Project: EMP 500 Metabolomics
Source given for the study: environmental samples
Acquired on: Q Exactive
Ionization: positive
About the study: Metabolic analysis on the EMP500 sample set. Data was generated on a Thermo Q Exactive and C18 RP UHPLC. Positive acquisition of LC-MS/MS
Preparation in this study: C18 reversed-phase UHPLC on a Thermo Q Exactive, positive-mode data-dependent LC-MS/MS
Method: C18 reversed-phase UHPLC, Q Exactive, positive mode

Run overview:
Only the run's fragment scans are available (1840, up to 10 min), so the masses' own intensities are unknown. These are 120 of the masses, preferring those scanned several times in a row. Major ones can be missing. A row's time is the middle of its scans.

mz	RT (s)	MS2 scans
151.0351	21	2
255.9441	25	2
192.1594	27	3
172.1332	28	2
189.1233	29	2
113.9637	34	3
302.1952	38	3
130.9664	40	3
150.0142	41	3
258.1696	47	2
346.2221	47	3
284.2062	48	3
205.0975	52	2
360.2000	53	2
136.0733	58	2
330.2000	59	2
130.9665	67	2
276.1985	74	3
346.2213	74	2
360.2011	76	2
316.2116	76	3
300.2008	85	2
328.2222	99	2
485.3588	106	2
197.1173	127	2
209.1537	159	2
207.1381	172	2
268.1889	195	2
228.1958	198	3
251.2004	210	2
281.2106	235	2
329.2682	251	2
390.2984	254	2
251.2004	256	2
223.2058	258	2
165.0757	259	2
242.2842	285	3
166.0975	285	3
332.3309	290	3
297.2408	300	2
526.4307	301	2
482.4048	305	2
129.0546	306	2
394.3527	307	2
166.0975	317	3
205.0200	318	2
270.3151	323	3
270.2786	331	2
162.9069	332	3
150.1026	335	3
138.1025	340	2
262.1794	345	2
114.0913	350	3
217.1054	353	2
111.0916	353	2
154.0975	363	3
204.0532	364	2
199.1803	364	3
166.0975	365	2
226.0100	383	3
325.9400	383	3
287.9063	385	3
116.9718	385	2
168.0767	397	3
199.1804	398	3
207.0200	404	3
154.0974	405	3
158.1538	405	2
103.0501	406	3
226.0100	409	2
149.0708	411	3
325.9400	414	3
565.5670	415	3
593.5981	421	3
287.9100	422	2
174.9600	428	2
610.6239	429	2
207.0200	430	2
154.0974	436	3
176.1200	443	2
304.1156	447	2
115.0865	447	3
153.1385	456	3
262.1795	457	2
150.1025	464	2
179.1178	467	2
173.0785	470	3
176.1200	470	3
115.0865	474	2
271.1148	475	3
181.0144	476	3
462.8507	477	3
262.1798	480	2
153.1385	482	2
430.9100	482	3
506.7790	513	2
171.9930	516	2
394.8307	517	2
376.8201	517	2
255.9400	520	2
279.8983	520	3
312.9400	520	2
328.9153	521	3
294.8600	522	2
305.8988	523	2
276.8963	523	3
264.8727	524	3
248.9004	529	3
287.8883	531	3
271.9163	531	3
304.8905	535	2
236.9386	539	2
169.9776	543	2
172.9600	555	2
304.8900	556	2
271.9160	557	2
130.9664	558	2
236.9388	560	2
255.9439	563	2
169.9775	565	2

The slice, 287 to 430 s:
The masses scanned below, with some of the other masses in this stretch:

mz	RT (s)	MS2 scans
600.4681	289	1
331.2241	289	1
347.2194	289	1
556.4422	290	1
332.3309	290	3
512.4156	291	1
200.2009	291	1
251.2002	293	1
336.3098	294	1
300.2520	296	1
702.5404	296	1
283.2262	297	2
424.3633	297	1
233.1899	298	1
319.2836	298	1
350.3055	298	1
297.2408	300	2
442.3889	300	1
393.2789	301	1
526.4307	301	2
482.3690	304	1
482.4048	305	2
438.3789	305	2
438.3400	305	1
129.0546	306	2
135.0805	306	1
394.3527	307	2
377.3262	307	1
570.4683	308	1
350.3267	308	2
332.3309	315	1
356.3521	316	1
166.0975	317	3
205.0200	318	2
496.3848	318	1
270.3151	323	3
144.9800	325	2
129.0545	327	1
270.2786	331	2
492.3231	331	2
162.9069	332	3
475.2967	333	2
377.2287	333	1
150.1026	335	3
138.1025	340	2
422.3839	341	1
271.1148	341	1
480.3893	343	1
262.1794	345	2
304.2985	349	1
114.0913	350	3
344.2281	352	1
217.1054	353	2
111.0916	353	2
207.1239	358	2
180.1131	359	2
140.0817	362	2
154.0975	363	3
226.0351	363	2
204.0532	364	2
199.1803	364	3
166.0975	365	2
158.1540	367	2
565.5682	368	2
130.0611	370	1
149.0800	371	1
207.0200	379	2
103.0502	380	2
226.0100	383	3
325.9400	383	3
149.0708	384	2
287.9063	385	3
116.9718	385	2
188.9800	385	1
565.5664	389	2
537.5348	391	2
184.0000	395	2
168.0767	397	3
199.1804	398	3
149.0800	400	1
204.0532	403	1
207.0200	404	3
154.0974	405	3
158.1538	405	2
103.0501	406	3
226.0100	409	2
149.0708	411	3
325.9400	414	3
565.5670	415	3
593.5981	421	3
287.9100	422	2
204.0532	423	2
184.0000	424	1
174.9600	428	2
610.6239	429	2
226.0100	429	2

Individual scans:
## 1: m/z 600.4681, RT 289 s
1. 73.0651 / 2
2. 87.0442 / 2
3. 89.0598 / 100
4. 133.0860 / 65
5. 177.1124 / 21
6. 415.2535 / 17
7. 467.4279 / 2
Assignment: [M+NH4]+ of C30H62O10; probably Polidocanol, CCCCCCCCCCCCOCCOCCOCCOCCOCCOCCOCCOCCOCCO or a near isomer. Likely class: Organooxygen compounds.
Peak assignments: 415.2535 C18H39O10+ | 177.1124 C8H17O4+ | 133.0860 C6H13O3+ | 89.0598 C4H9O2+

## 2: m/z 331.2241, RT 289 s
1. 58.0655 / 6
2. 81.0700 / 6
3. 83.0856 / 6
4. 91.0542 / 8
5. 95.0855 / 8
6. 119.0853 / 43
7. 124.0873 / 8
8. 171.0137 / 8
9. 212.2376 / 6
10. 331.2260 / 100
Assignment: Ion formula probably C19H32NaO3+. Another ion of the same compound would help confirm this.
Peak assignments: 331.2260 precursor | 119.0853 C9H11+ | 95.0855 C7H11+ | 91.0542 C7H7+ | 83.0856 C6H11+ | 81.0700 C6H9+

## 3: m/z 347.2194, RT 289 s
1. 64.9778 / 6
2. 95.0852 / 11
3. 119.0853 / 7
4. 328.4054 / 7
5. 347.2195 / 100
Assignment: Tentatively Lichesterinic acid, CCCCCCCCCCCCCC1OC(=O)C(C)=C1C(=O)O or a related isomer (C19H32O4, [M+Na]+).
Peak assignments: 347.2195 precursor | 119.0853 C9H11+ | 95.0852 C7H11+

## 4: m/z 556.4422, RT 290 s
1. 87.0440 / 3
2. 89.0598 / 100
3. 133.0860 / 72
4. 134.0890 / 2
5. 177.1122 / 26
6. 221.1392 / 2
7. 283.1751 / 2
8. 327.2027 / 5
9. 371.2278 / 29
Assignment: [M+NH4]+ of C28H58O9; probably Octaethylene glycol monododecyl ether, CCCCCCCCCCCCOCCOCCOCCOCCOCCOCCOCCOCCO or a near isomer. Likely class: Organooxygen compounds.
Peak assignments: 371.2278 C16H35O9+ | 327.2027 C14H31O8+ | 177.1122 C8H17O4+ | 133.0860 C6H13O3+ | 89.0598 C4H9O2+

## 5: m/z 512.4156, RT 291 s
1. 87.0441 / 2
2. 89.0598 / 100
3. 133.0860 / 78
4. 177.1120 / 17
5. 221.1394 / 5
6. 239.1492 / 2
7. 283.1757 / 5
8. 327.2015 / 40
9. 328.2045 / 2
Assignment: Ion C26H58NO8+, likely [M+NH4]+ of C26H54O8; structure open. Likely class: Organooxygen compounds.
Peak assignments: 327.2015 C14H31O8+ | 283.1757 C12H27O7+ | 221.1394 C10H21O5+ | 177.1120 C8H17O4+ | 133.0860 C6H13O3+ | 89.0598 C4H9O2+

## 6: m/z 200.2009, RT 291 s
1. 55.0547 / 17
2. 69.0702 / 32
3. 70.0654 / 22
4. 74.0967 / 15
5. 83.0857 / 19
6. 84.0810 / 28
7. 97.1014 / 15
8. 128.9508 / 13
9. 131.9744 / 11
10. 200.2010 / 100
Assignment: Ion C12H26NO+, likely [M+H]+ of C12H25NO; structure open.
Peak assignments: 200.2010 precursor | 97.1014 C7H13+ | 84.0810 C5H10N+ | 83.0857 C6H11+ | 74.0967 C4H12N+ | 70.0654 C4H8N+ | 69.0702 C5H9+ | 55.0547 C4H7+

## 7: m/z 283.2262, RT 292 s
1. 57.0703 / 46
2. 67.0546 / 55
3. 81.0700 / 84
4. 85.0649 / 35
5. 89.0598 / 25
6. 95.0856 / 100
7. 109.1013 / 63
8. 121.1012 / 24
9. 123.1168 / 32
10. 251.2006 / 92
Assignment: Ion C17H31O3+, likely [M+H]+ of C17H30O3; structure open.
Peak assignments: 251.2006 C16H27O2+ | 123.1168 C9H15+ | 121.1012 C9H13+ | 109.1013 C8H13+ | 95.0856 C7H11+ | 85.0649 C5H9O+ | 81.0700 C6H9+ | 67.0546 C5H7+ | 57.0703 C4H9+

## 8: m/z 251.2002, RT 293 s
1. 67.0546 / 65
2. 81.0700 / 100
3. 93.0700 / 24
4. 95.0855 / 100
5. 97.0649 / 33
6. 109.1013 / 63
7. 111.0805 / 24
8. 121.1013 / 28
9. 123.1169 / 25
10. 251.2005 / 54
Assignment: Ion formula C16H27O2+; adduct and structure open.
Peak assignments: 251.2005 precursor | 123.1169 C9H15+ | 121.1013 C9H13+ | 111.0805 C7H11O+ | 109.1013 C8H13+ | 97.0649 C6H9O+ | 95.0855 C7H11+ | 93.0700 C7H9+ | 81.0700 C6H9+ | 67.0546 C5H7+

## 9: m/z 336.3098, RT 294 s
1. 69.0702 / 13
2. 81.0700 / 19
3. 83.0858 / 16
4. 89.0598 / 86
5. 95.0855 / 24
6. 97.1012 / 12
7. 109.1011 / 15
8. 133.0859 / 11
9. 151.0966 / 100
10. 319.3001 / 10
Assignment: [M+NH4]+ of C18H38O4; probably Triethylene Glycol Monododecyl Ether, CCCCCCCCCCCCOCCOCCOCCO or a near isomer. Likely class: Organooxygen compounds.
Possible structures for C18H38O4 [M+NH4]+ (probability): Triethylene Glycol Monododecyl Ether, CCCCCCCCCCCCOCCOCCOCCO (0.50) | not listed (0.50)
Peak assignments: 151.0966 C6H15O4+ | 109.1011 C8H13+ | 97.1012 C7H13+ | 95.0855 C7H11+ | 83.0858 C6H11+ | 81.0700 C6H9+ | 69.0702 C5H9+

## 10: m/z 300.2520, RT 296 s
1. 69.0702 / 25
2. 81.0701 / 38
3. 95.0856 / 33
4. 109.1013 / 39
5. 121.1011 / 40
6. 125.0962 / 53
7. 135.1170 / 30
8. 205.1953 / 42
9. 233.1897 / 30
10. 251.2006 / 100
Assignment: Comes out with scan 7, and together they fit one molecule, C17H30O3, as [M+H]+ there and [M+NH4]+ here. A weak lead: FA 16:2;O methyl ester, C17H30O3, [M+NH4]+.
Peak assignments: 251.2006 C16H27O2+ | 233.1897 C16H25O+ | 205.1953 C15H25+ | 135.1170 C10H15+ | 125.0962 C8H13O+ | 121.1011 C9H13+ | 109.1013 C8H13+ | 95.0856 C7H11+ | 81.0701 C6H9+ | 69.0702 C5H9+

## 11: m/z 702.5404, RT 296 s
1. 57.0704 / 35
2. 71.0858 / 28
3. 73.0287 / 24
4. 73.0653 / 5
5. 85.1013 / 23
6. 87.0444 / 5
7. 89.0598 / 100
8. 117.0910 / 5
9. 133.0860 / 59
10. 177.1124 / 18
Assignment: Ion C35H76NO12+, likely [M+NH4]+ of C35H72O12; structure open. Likely class: Organooxygen compounds.
Peak assignments: 177.1124 C8H17O4+ | 133.0860 C6H13O3+ | 117.0910 C6H13O2+ | 89.0598 C4H9O2+ | 87.0444 C4H7O2+ | 85.1013 C6H13+ | 73.0653 C4H9O+ | 73.0287 C3H5O2+ | 71.0858 C5H11+ | 57.0704 C4H9+

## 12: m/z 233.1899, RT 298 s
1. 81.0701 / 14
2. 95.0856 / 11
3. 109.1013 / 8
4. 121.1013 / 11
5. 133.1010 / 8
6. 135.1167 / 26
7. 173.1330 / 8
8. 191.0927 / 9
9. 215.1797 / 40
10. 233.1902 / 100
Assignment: Ion formula C16H25O+; adduct and structure open.
Peak assignments: 233.1902 precursor | 215.1797 C16H23+ | 173.1330 C13H17+ | 135.1167 C10H15+ | 133.1010 C10H13+ | 121.1013 C9H13+ | 109.1013 C8H13+ | 95.0856 C7H11+ | 81.0701 C6H9+

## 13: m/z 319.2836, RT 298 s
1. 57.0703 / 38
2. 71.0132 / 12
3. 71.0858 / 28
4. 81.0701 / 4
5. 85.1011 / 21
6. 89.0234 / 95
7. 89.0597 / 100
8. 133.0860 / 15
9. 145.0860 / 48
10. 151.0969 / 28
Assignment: Appears at about the same time as scan 9, and the two masses fit one molecule, C18H38O4, as [M+NH4]+ there and [M+H]+ here. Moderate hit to Triethylene Glycol Monododecyl Ether, CCCCCCCCCCCCOCCOCCOCCO; C18H38O4 as [M+H]+. The formula is firmer than the structure. Chain, branch and double-bond positions are not determined.
Peak assignments: 151.0969 C6H15O4+ | 85.1011 C6H13+ | 71.0858 C5H11+ | 57.0703 C4H9+

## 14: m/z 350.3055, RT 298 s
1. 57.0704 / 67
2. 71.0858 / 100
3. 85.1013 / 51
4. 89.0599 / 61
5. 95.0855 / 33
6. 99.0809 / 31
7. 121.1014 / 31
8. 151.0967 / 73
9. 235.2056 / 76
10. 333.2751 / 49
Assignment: Ion formula C22H40NO2+; adduct and structure open.
Peak assignments: 235.2056 C16H27O+ | 121.1014 C9H13+ | 99.0809 C6H11O+ | 95.0855 C7H11+ | 85.1013 C6H13+ | 71.0858 C5H11+ | 57.0704 C4H9+

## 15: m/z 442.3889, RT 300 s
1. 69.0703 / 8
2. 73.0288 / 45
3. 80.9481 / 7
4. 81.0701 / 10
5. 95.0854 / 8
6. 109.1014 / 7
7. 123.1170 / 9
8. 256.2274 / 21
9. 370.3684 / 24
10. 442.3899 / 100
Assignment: Ion formula probably C26H52NO4+.
Peak assignments: 442.3899 precursor | 370.3684 C23H48NO2+ | 256.2274 C15H30NO2+ | 123.1170 C9H15+ | 109.1014 C8H13+ | 95.0854 C7H11+ | 81.0701 C6H9+ | 73.0288 C3H5O2+ | 69.0703 C5H9+

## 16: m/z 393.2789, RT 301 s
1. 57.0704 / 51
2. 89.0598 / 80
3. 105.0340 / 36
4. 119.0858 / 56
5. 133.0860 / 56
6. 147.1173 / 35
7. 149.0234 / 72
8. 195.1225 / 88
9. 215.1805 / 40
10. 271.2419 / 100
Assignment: Ion formula probably C27H37O2+.
Peak assignments: 271.2419 C20H31+ | 215.1805 C16H23+ | 147.1173 C11H15+ | 119.0858 C9H11+ | 105.0340 C7H5O+ | 57.0704 C4H9+

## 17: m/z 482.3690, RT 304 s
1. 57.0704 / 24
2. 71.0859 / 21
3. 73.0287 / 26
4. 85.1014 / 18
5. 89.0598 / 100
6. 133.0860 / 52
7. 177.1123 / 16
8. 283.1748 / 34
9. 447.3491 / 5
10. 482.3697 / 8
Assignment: Ion C24H52NO8+, likely [M+NH4]+ of C24H48O8; structure open. Likely class: Carboxylic acids and derivatives.
Possible structures for C24H48O8 [M+NH4]+ (probability): CCCCCCCCCCCOCCOCCOCCOCCOCCOCCOC=O (in silico) (0.06) | CCCCCCCCCCCC(=O)OCCOCCOCCOCCOCCOCCO (0.04) | not listed (0.90)
Peak assignments: 482.3697 precursor | 283.1748 C12H27O7+ | 177.1123 C8H17O4+ | 133.0860 C6H13O3+ | 89.0598 C4H9O2+ | 85.1014 C6H13+ | 73.0287 C3H5O2+ | 71.0859 C5H11+ | 57.0704 C4H9+

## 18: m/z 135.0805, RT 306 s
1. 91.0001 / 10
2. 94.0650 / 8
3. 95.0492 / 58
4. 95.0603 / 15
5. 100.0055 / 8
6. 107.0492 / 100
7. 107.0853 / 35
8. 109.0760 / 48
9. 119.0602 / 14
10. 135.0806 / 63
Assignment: Ion formula C9H11O+; adduct and structure open.
Peak assignments: 135.0806 precursor | 107.0853 C8H11+ | 107.0492 C7H7O+ | 95.0492 C6H7O+

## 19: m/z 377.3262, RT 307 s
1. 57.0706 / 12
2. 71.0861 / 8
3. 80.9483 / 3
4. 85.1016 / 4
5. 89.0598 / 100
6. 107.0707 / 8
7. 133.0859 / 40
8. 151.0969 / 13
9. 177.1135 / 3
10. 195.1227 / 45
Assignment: Tentatively 2-[2-[2-(2-tridecoxyethoxy)ethoxy]ethoxy]ethanol, CCCCCCCCCCCCCOCCOCCOCCOCCO or a related isomer (C21H44O5, [M+H]+). Likely class: Organooxygen compounds.
Peak assignments: 195.1227 C8H19O5+ | 151.0969 C6H15O4+ | 107.0707 C4H11O3+ | 71.0861 C5H11+ | 57.0706 C4H9+

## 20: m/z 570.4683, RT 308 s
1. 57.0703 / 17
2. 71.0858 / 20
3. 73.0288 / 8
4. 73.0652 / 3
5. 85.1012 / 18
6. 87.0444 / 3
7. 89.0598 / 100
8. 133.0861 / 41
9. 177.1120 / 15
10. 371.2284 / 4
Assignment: Low-mass fragments fit 133.0861 C6H13O3+, 89.0598 C4H9O2+, 85.1012 C6H13+, 73.0288 C3H5O2+, 71.0858 C5H11+, 57.0703 C4H9+. No confident formula. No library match.

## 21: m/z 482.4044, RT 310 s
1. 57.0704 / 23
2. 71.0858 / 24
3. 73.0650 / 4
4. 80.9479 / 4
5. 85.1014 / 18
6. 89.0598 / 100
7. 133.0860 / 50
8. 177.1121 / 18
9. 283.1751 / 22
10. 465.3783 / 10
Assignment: Ion C25H56NO7+, likely [M+NH4]+ of C25H52O7; structure open. Likely class: Organooxygen compounds.
Peak assignments: 465.3783 C25H53O7+ | 283.1751 C12H27O7+ | 85.1014 C6H13+ | 73.0650 C4H9O+ | 71.0858 C5H11+ | 57.0704 C4H9+

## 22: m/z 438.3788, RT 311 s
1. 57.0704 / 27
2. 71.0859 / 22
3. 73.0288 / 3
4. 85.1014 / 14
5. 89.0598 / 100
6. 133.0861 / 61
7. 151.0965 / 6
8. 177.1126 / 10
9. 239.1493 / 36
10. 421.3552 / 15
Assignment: Ion C23H52NO6+, likely [M+NH4]+ of C23H48O6; structure open. Likely class: Organooxygen compounds.
Peak assignments: 239.1493 C10H23O6+ | 151.0965 C6H15O4+ | 85.1014 C6H13+ | 71.0859 C5H11+ | 57.0704 C4H9+

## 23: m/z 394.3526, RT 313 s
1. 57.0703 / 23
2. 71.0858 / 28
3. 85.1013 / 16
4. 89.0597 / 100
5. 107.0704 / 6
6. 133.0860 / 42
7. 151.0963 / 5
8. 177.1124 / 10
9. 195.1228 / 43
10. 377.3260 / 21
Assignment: Appears at about the same time as scan 19, and together they fit one molecule, C21H44O5, as [M+H]+ there and [M+NH4]+ here. The ion is then C21H48NO5+.
Peak assignments: 377.3260 C21H45O5+ | 195.1228 C8H19O5+ | 151.0963 C6H15O4+ | 107.0704 C4H11O3+ | 85.1013 C6H13+ | 71.0858 C5H11+ | 57.0703 C4H9+

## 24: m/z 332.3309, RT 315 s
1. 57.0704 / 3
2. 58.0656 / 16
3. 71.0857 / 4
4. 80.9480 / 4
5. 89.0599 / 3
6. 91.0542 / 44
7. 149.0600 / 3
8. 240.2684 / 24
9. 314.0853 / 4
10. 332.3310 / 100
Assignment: Benzyl-dimethyl-tetradecylammonium, CCCCCCCCCCCCCC[N+](C)(C)Cc1ccccc1 or a close isomer (C23H42N, [M]+). Likely class: Benzene and substituted derivatives.
Peak assignments: 332.3310 precursor | 240.2684 C16H34N+ | 91.0542 C7H7+ | 71.0857 C5H11+ | 58.0656 C3H8N+ | 57.0704 C4H9+

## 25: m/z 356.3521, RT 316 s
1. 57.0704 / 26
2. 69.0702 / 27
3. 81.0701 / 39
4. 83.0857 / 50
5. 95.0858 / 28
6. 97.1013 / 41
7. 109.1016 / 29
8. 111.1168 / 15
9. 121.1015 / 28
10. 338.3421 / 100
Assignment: Ion formula C22H46NO2+; adduct and structure open. Likely class: Fatty Acyls.
Peak assignments: 338.3421 C22H44NO+ | 121.1015 C9H13+ | 111.1168 C8H15+ | 109.1016 C8H13+ | 97.1013 C7H13+ | 95.0858 C7H11+ | 83.0857 C6H11+ | 81.0701 C6H9+ | 69.0702 C5H9+ | 57.0704 C4H9+

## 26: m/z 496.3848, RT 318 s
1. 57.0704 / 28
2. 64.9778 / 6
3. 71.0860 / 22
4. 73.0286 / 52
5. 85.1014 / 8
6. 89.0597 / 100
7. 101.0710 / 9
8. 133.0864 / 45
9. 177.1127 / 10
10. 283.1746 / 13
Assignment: Ion C25H54NO8+, likely [M+NH4]+ of C25H50O8; structure open. Likely class: Carboxylic acids and derivatives.
Possible structures for C25H50O8 [M+NH4]+ (probability): CCCCCCCCCCCCOCCOCCOCCOCCOCCOCCOC=O (in silico) (0.18) | not listed (0.82)
Peak assignments: 283.1746 C12H27O7+ | 177.1127 C8H17O4+ | 133.0864 C6H13O3+ | 89.0597 C4H9O2+ | 85.1014 C6H13+ | 73.0286 C3H5O2+ | 71.0860 C5H11+ | 57.0704 C4H9+

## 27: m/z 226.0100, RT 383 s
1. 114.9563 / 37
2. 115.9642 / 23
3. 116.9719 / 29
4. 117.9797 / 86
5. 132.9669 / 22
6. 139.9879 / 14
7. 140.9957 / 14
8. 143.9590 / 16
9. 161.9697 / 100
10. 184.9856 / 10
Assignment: Reads as inorganic or metal-containing ion.

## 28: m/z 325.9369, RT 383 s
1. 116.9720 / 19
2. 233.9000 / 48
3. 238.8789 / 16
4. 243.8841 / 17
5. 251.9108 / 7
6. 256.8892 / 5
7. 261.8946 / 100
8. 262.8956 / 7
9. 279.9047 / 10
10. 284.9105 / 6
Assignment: Reads as inorganic or metal-containing ion.

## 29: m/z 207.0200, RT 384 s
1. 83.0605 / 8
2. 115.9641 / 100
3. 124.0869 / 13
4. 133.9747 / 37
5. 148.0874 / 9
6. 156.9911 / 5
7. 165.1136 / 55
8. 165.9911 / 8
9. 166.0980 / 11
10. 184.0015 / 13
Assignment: No confident formula. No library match.

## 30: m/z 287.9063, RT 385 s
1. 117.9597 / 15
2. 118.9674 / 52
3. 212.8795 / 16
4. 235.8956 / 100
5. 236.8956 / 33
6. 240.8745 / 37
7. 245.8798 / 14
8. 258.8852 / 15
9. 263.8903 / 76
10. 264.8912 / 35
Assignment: Reads as inorganic or metal-containing ion.

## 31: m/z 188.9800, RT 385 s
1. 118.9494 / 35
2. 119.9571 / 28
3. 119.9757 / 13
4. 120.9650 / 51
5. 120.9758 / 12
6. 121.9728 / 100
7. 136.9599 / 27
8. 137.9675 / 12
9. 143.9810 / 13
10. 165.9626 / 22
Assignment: Reads as inorganic or metal-containing ion.

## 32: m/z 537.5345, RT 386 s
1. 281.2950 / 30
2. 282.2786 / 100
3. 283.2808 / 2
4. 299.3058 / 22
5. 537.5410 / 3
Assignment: [M+H]+ of C34H68N2O2; probably N-[2-(hexadecanoylamino)ethyl]hexadecanamide, CCCCCCCCCCCCCCCC(=O)NCCNC(=O)CCCCCCCCCCCCCCC or a near isomer. Likely class: Fatty Acyls.
Peak assignments: 537.5410 precursor | 299.3058 C18H39N2O+ | 282.2786 C18H36NO+ | 281.2950 C18H37N2+

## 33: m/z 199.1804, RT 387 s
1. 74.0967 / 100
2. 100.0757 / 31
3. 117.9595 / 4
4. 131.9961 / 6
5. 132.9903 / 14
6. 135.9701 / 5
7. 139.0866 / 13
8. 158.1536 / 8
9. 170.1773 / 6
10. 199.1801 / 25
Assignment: Ion C11H23N2O+, likely [M+H]+ of C11H22N2O; structure open.
Possible structures for C11H22N2O [M+H]+ (probability): 3-cyclohexyl-1,1-diethylurea, CCN(CC)C(=O)NC1CCCCC1 (0.36) | not listed (0.64)
Peak assignments: 199.1801 precursor | 158.1536 C9H20NO+ | 100.0757 C5H10NO+ | 74.0967 C4H12N+

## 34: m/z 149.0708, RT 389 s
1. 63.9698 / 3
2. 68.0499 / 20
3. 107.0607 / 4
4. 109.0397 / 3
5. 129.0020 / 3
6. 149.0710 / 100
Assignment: Ion C8H9N2O+, likely [M+H]+ of C8H8N2O; structure open.
Possible structures for C8H8N2O [M+H]+ (probability): 3-(1H-pyrrol-2-yl)-2H-oxazine, C1=CONC(c2ccc[nH]2)=C1 (0.14) | 1-(1H-pyrrol-2-yl)-2H-pyrrol-3-one, O=C1C=CN(c2ccc[nH]2)C1 (0.08) | 1-pyrrol-1-yl-3H-pyrrol-2-one, O=C1CC=CN1n1cccc1 (0.03) | not listed (0.75)
Peak assignments: 149.0710 precursor | 109.0397 C5H5N2O+ | 107.0607 C6H7N2+ | 68.0499 C4H6N+

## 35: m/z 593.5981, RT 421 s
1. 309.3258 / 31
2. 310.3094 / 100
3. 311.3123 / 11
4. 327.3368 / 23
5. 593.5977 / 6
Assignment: [M+H]+ of C38H76N2O2; probably CCCCCCCCCCCCCCCCCC(=O)NCCNC(=O)CCCCCCCCCCCCCCCCC or a near isomer. Likely class: Fatty Acyls.
Peak assignments: 593.5977 precursor | 327.3368 C20H43N2O+ | 310.3094 C20H40NO+ | 309.3258 C20H41N2+

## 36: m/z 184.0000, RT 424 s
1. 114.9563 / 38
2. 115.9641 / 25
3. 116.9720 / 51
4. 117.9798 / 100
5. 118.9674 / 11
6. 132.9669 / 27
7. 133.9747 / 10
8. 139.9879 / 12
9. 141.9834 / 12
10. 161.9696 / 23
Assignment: Reads as inorganic or metal-containing ion.

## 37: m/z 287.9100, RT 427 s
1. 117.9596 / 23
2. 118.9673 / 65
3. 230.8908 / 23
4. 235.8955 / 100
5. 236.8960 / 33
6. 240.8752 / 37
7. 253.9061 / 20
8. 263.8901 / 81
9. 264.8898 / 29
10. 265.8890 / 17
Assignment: Reads as inorganic or metal-containing ion.

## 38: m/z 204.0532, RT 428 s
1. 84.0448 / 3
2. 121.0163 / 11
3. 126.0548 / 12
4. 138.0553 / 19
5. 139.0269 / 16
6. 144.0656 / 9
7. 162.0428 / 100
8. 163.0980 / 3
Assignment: Likely calcium adduct ion: CaC4H12N4O3+.

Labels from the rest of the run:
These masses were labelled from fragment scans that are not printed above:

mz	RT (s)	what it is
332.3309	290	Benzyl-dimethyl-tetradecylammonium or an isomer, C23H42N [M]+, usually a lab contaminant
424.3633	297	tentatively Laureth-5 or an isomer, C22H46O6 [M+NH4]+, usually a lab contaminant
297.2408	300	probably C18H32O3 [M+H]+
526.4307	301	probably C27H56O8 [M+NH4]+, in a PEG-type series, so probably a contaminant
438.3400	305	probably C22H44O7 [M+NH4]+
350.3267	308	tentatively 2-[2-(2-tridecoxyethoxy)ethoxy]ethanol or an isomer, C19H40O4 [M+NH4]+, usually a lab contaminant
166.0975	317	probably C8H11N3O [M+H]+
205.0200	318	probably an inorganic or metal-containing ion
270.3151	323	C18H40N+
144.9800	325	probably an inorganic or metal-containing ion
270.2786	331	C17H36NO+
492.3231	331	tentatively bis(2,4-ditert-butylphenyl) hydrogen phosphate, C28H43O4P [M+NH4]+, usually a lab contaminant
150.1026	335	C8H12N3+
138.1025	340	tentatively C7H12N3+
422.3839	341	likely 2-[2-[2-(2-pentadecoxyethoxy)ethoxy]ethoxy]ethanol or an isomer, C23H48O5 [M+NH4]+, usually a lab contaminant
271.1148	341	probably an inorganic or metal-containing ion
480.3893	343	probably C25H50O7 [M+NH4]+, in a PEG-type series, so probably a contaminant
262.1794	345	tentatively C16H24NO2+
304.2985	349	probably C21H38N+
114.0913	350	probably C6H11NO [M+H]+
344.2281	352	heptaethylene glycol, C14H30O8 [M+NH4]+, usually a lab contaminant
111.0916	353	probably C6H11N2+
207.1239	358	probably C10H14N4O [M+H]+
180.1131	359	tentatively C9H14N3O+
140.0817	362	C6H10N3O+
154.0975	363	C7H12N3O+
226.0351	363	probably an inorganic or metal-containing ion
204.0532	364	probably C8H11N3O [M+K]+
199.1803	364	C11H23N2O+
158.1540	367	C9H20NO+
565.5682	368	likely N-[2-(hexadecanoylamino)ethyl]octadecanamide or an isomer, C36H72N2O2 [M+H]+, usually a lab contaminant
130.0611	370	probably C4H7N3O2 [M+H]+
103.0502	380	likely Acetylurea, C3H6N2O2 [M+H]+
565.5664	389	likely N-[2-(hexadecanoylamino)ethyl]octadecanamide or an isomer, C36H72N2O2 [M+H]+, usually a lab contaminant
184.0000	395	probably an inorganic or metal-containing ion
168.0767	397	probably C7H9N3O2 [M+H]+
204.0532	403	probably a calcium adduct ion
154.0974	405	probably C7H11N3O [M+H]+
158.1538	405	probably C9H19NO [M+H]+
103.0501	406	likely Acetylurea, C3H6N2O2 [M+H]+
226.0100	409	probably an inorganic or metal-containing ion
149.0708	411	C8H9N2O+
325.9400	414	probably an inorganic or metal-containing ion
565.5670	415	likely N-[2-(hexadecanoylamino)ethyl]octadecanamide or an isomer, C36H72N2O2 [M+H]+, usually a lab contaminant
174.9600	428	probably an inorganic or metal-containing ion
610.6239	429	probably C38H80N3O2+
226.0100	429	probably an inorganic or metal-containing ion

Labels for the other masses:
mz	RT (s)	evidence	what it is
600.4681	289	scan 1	likely Polidocanol or an isomer, C30H62O10 [M+NH4]+, usually a lab contaminant
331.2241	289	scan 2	tentatively C19H32NaO3+
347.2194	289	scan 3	tentatively Lichesterinic acid or an isomer, C19H32O4 [M+Na]+
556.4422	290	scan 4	likely Octaethylene glycol monododecyl ether or an isomer, C28H58O9 [M+NH4]+, usually a lab contaminant
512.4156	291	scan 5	probably C26H54O8 [M+NH4]+, in a PEG-type series, so probably a contaminant
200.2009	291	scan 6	probably C12H25NO [M+H]+
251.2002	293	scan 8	C16H27O2+
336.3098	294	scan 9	likely Triethylene Glycol Monododecyl Ether or an isomer, C18H38O4 [M+NH4]+, usually a lab contaminant
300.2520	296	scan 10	tentatively FA 16:2;O methyl ester, C17H30O3 [M+NH4]+
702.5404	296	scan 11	probably C35H72O12 [M+NH4]+
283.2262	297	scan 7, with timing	probably [M+H]+ of the molecule that gives 300.2520 (tentatively FA 16:2;O methyl ester)
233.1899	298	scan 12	C16H25O+
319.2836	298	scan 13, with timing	probably [M+H]+ of the molecule that gives 336.3098 (likely Triethylene Glycol Monododecyl Ether or an isomer), usually a lab contaminant
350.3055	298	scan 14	C22H40NO2+
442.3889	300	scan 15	tentatively C26H52NO4+
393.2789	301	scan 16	tentatively C27H37O2+
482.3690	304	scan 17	probably C24H48O8 [M+NH4]+
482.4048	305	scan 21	probably C25H52O7 [M+NH4]+, in a PEG-type series, so probably a contaminant
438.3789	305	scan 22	probably C23H48O6 [M+NH4]+, in a PEG-type series, so probably a contaminant
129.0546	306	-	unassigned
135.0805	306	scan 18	C9H11O+
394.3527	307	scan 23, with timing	probably [M+NH4]+ of the molecule that gives 377.3262 (C21H44O5), usually a lab contaminant
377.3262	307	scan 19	tentatively 2-[2-[2-(2-tridecoxyethoxy)ethoxy]ethoxy]ethanol or an isomer, C21H44O5 [M+H]+, usually a lab contaminant
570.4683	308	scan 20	unassigned
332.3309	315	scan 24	Benzyl-dimethyl-tetradecylammonium or an isomer, C23H42N [M]+, usually a lab contaminant
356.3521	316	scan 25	C22H46NO2+
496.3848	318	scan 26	probably C25H50O8 [M+NH4]+
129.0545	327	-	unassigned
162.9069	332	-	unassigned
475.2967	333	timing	probably [M+H]+ of the molecule that gives 492.3231 (C28H43O4P), usually a lab contaminant
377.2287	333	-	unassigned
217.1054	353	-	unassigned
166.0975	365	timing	probably [M+H]+ of the molecule that gives 204.0532 (C8H11N3O)
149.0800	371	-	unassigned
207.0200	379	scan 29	unassigned
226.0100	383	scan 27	probably an inorganic or metal-containing ion
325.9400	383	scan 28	probably an inorganic or metal-containing ion
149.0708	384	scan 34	probably C8H8N2O [M+H]+
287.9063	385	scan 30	probably an inorganic or metal-containing ion
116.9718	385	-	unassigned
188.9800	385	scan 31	probably an inorganic or metal-containing ion
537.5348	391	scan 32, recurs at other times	likely N-[2-(hexadecanoylamino)ethyl]hexadecanamide or an isomer, C34H68N2O2 [M+H]+, usually a lab contaminant (perhaps background, or a peak's tail)
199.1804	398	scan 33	probably C11H22N2O [M+H]+
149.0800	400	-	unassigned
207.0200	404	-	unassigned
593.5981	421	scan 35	likely CCCCCCCCCCCCCCCCCC(=O)NCCNC(=O)CCCCCCCCCCCCCCCCC or an isomer, C38H76N2O2 [M+H]+, usually a lab contaminant
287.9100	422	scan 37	probably an inorganic or metal-containing ion
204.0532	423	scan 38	probably a calcium adduct ion
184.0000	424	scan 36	probably an inorganic or metal-containing ion

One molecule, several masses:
- At 294 s, 2 masses probably come from one molecule, likely Triethylene Glycol Monododecyl Ether or an isomer (C18H38O4), usually a lab contaminant: 336.3098 [M+NH4]+ and 319.2836 [M+H]+.
- At 296 s, 2 masses probably come from one molecule, tentatively FA 16:2;O methyl ester (C17H30O3): 300.2520 [M+NH4]+ and 283.2262 [M+H]+.
- At 307 s, 2 masses probably come from one molecule, tentatively 2-[2-[2-(2-tridecoxyethoxy)ethoxy]ethoxy]ethanol or an isomer (C21H44O5), usually a lab contaminant: 377.3262 [M+H]+ and 394.3527 [M+NH4]+.
- At 331 s, 2 masses probably come from one molecule, tentatively bis(2,4-ditert-butylphenyl) hydrogen phosphate (C28H43O4P), usually a lab contaminant: 492.3231 [M+NH4]+ and 475.2967 [M+H]+.
- At 364 s, 2 masses probably come from one molecule, C8H11N3O: 204.0532 [M+K]+ and 166.0975 [M+H]+.